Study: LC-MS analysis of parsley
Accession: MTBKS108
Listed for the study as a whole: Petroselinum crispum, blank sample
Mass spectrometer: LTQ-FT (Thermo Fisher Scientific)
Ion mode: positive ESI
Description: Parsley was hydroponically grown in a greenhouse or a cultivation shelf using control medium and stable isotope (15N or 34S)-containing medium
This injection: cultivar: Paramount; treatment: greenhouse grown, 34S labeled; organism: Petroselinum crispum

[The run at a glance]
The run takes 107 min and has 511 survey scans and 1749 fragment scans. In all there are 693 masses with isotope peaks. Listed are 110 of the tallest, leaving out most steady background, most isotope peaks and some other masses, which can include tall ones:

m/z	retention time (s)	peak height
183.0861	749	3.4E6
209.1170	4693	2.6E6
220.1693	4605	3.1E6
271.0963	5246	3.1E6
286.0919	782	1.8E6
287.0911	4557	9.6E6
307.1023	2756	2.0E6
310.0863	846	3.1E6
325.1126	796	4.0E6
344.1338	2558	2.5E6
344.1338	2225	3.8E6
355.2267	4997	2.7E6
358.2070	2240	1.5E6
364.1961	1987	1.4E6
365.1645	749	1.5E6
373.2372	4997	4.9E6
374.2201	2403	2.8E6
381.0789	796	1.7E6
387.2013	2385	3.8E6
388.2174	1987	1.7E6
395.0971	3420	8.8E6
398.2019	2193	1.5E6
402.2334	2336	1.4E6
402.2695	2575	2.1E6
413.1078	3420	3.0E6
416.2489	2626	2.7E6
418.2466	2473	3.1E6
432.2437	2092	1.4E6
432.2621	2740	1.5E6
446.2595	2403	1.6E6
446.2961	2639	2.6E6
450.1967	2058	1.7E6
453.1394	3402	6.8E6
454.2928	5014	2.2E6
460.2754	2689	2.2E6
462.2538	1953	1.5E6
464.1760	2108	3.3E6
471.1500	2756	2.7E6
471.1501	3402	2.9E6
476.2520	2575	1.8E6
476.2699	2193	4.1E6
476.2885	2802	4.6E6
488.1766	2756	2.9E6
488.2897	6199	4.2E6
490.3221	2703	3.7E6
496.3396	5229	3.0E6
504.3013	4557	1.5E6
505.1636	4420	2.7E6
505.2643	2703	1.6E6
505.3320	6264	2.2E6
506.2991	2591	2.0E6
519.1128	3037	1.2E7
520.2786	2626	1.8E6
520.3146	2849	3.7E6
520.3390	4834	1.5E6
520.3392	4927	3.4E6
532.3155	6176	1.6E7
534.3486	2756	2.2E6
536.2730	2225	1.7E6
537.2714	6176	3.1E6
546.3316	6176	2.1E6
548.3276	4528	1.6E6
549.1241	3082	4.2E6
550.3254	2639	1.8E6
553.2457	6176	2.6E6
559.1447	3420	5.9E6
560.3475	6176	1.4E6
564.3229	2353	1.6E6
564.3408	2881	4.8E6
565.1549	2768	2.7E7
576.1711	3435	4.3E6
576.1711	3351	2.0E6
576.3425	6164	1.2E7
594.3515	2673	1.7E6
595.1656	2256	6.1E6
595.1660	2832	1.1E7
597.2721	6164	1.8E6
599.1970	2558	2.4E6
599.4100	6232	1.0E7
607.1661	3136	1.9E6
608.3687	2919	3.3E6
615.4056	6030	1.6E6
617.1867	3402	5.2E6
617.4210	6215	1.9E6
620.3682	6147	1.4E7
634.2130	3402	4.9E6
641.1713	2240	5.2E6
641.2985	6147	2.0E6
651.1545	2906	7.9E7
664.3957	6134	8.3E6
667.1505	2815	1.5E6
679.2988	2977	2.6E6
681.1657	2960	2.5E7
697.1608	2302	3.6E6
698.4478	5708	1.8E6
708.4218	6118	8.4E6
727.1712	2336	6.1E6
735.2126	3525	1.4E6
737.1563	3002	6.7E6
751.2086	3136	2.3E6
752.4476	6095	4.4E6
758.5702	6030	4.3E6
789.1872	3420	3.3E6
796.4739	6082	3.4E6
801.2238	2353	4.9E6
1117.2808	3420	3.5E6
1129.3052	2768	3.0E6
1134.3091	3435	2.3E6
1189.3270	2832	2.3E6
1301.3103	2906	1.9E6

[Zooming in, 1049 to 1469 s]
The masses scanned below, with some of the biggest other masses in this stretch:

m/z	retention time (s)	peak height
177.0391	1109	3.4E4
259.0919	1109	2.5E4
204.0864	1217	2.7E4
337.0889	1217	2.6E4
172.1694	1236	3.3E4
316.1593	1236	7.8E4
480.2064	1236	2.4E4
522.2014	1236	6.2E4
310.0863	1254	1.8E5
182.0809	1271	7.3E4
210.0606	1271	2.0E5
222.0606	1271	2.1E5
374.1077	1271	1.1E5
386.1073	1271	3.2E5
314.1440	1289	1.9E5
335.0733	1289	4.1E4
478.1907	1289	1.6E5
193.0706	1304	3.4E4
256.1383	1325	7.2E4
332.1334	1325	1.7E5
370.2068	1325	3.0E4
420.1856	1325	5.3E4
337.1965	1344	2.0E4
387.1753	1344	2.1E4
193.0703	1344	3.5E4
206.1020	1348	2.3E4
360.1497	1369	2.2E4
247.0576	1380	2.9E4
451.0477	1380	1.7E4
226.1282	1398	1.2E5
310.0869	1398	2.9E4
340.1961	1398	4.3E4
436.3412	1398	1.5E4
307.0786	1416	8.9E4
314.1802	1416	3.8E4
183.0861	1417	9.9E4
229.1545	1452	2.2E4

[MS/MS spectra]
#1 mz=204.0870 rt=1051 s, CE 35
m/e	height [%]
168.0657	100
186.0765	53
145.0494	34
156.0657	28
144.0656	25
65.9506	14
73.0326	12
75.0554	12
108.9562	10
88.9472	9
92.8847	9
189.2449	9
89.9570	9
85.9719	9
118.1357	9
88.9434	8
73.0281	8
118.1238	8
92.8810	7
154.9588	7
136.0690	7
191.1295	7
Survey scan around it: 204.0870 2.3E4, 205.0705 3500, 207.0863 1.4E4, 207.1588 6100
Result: Fragments: 186.0765 C8H12NO4+, 168.0657 C8H10NO3+, 156.0657 C7H10NO3+, 145.0494 C6H9O4+. Composition C8H14NO5+; not identified further.

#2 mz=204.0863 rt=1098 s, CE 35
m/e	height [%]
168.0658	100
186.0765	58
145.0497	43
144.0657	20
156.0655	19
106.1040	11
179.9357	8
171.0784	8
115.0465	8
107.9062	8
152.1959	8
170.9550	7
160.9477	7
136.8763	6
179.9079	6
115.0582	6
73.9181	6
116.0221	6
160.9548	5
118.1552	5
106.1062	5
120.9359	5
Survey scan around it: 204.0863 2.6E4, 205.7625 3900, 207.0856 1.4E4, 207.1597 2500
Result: Assigned ions: 186.0765 C8H12NO4+, 168.0658 C8H10NO3+, 145.0497 C6H9O4+. Composition C8H14NO5+; not identified further.

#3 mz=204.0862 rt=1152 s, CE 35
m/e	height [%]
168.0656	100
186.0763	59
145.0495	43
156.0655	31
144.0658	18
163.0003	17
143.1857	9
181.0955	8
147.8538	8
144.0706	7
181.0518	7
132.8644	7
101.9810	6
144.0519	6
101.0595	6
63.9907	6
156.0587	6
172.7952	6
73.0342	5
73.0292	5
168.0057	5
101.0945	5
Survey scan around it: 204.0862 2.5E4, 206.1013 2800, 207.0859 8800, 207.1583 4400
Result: Composition C8H14NO5+; not identified further.

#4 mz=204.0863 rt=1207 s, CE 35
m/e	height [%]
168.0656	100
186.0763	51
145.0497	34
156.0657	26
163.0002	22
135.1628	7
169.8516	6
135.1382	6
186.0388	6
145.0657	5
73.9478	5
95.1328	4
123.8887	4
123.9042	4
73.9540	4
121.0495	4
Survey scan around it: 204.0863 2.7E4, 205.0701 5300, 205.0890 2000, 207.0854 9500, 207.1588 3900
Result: Composition C8H14NO5+; not identified further.

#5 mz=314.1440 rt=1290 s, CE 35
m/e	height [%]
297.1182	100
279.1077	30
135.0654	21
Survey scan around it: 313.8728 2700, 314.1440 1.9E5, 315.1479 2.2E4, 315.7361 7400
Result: Neutral losses: NH3 to 297.1182, H2O + NH3 to 279.1077.

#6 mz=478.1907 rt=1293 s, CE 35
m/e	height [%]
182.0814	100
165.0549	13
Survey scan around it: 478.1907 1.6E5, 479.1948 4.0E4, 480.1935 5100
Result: Tentative formulas, best first: C20H32NO12+, score 0.87. If C20H32NO12+: peaks explained: 182.0814 C9H12NO3+, 165.0549 C9H9O3+.

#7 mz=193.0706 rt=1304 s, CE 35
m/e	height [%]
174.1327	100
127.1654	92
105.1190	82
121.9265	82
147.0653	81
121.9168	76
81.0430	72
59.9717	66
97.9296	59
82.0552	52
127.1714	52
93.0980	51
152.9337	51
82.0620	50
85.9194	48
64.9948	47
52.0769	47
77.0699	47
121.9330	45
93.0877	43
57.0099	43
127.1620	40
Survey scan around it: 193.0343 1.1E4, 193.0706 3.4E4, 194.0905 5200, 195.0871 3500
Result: Neutral losses: CH2O2 to 147.0653. Ion formula probably C7H13O6+. Some main peaks are unassigned, so the spectrum may be mixed.

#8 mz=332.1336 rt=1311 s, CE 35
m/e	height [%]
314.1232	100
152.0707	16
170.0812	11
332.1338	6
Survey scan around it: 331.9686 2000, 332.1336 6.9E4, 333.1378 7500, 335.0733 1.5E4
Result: Peaks explained: 314.1232 C14H20NO7+, 170.0812 C8H12NO3+, 152.0707 C8H10NO2+. Likely formula C14H21NO8 ([M+H]+, ion C14H22NO8+).
Chance of each structure for C14H21NO8 [M+H]+: Cc1ncc(COCC2OC(O)C(O)C(O)C2O)c(CO)c1O 0.07; Pyridoxine + O-Hex, Cc1ncc(COC2OC(CO)C(O)C(O)C2O)c(CO)c1O 0.07; other 0.86

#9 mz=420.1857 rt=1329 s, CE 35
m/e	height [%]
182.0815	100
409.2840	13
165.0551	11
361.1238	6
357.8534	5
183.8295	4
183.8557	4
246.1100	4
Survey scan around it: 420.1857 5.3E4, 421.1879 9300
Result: Tentative formulas, best first: C18H30NO10+, score 0.10.

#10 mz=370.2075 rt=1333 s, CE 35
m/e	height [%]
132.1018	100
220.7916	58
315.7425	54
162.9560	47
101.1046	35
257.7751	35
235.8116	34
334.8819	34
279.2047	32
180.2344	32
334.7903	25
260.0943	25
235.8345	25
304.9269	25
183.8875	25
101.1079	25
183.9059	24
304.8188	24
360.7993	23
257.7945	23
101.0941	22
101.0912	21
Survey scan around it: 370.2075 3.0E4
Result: No annotation.

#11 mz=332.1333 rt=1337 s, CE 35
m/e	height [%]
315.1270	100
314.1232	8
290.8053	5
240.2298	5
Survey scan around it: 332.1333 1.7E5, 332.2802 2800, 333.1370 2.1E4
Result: Ion formula probably C14H22NO8+. This scan alone may not settle the call. Some main peaks are unassigned, so the spectrum may be mixed.

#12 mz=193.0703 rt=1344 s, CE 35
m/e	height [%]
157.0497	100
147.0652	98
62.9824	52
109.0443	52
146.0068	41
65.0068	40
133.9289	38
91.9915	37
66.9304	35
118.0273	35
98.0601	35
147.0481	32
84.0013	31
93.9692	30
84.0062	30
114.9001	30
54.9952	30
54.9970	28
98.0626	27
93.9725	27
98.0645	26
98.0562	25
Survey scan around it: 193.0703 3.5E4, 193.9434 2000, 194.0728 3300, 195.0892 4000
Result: Neutral losses: 2 H2O to 157.0497, CH2O2 to 147.0652. Ion formula probably C7H13O6+. Some main peaks are unassigned, so the spectrum may be mixed.

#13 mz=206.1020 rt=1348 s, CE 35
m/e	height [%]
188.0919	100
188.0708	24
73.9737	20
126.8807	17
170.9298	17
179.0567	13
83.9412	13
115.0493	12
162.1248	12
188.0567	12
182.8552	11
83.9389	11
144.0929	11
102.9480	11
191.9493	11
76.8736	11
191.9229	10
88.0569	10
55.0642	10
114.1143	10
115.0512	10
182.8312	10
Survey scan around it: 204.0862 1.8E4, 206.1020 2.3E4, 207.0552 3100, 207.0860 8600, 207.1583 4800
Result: Neutral losses: H2O to 188.0919. Ion formula probably C8H16NO5+. Some main peaks are unassigned, so the spectrum may be mixed.

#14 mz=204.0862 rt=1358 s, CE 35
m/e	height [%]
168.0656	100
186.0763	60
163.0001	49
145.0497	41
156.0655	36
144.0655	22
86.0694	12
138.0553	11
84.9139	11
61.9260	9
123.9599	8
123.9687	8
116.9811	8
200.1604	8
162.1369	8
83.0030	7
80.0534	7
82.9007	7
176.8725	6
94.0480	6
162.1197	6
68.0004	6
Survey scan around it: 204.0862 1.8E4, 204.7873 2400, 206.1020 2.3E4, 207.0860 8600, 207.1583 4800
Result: Peaks explained: 186.0763 C8H12NO4+, 168.0656 C8H10NO3+, 145.0497 C6H9O4+. Composition C8H14NO5+; not identified further.

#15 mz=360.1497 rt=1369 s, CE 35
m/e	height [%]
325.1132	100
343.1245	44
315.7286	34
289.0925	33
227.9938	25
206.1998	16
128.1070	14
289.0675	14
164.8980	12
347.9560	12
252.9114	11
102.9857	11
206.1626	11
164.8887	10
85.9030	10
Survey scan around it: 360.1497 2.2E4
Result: Neutral losses: NH3 to 343.1245, H2O + NH3 to 325.1132. Ion formula probably C12H26NO11+.

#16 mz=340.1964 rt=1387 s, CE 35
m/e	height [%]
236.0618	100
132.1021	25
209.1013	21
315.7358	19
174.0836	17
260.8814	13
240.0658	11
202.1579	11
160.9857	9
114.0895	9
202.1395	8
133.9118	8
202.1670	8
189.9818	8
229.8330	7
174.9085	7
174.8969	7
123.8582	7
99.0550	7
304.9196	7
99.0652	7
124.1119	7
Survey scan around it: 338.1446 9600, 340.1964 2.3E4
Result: No annotation.

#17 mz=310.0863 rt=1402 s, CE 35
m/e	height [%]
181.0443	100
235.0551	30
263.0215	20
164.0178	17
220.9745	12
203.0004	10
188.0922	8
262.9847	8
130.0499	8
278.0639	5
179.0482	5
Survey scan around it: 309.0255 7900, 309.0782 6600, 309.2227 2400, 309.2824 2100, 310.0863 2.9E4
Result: Neutral losses: C2H5NO2 to 235.0551, C5H7NO3 to 181.0443.

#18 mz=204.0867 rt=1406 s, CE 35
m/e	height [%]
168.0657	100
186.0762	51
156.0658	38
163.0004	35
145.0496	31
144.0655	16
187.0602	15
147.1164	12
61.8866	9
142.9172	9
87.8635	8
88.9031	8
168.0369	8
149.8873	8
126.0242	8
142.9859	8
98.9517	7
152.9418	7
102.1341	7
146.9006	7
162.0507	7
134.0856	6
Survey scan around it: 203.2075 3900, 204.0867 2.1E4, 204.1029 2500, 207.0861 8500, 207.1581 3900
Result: Assigned ions: 186.0762 C8H12NO4+, 168.0657 C8H10NO3+, 156.0658 C7H10NO3+. Composition C8H14NO5+; not identified further.

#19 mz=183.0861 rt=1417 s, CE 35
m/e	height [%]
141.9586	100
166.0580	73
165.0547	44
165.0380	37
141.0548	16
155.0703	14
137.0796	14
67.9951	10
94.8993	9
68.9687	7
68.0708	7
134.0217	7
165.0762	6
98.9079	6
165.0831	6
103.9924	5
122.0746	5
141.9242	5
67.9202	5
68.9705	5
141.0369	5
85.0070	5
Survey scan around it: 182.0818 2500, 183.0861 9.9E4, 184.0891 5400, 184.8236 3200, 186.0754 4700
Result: Neutral losses: CH2O2 to 137.0796. Ion formula probably C6H15O6+. The call may need more than this one scan. Some main peaks are unassigned, so the spectrum may be mixed.

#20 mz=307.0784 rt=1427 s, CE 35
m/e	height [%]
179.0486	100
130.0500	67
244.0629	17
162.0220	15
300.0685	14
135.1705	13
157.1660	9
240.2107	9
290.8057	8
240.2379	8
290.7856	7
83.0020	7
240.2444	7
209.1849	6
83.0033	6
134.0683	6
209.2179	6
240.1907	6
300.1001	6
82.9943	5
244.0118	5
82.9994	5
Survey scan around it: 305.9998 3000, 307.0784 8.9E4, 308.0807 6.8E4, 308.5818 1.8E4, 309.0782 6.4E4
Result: Unknown.

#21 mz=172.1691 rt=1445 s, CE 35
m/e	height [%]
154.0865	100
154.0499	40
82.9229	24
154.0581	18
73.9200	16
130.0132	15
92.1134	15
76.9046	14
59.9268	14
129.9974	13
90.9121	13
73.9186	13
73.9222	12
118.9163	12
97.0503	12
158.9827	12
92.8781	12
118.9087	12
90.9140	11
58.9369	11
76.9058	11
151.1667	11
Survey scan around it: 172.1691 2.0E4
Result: Ion formula probably C10H22NO+. This scan alone may not settle the call. Some main peaks are unassigned, so the spectrum may be mixed.

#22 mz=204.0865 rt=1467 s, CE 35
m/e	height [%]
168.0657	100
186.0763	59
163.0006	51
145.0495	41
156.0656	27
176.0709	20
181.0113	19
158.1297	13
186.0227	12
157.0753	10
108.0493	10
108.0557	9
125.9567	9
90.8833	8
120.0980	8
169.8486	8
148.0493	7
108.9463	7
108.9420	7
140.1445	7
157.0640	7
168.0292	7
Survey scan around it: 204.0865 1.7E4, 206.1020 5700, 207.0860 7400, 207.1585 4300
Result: Assigned ions: 186.0763 C8H12NO4+, 168.0657 C8H10NO3+, 156.0656 C7H10NO3+, 145.0495 C6H9O4+. Composition C8H14NO5+; not identified further.

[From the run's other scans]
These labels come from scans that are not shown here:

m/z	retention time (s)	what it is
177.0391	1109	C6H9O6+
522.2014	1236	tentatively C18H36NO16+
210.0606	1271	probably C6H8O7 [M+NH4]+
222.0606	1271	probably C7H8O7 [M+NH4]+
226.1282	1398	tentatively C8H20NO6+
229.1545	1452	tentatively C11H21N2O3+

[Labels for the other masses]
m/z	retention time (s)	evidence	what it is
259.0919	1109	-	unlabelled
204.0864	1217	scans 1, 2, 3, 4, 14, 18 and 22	C8H14NO5+
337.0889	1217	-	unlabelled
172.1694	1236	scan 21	tentatively C10H22NO+ (the spectrum may be mixed)
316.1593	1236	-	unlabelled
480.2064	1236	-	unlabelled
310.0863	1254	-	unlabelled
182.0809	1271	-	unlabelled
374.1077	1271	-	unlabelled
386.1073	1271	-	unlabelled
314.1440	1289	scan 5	unlabelled
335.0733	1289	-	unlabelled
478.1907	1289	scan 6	unlabelled
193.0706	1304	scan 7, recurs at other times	tentatively C7H13O6+ (the spectrum may be mixed) (perhaps background, or a peak's tail)
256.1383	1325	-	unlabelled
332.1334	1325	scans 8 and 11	probably C14H21NO8 [M+H]+
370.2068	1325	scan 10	unlabelled
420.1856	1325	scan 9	unlabelled
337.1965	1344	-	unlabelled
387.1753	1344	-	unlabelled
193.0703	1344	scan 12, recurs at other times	tentatively C7H13O6+ (the spectrum may be mixed) (perhaps background, or a peak's tail)
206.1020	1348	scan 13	tentatively C8H16NO5+ (the spectrum may be mixed)
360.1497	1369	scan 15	tentatively C12H26NO11+
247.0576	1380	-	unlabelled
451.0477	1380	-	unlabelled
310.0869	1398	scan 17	unlabelled
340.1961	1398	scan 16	unlabelled
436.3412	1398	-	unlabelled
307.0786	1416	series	probably an ethoxylated polymer, in a series with steps of C2H4O
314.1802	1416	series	probably an ethoxylated polymer, in a series with steps of C2H4O
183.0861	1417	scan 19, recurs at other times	tentatively C6H15O6+ (the spectrum may be mixed) (perhaps background, or a peak's tail)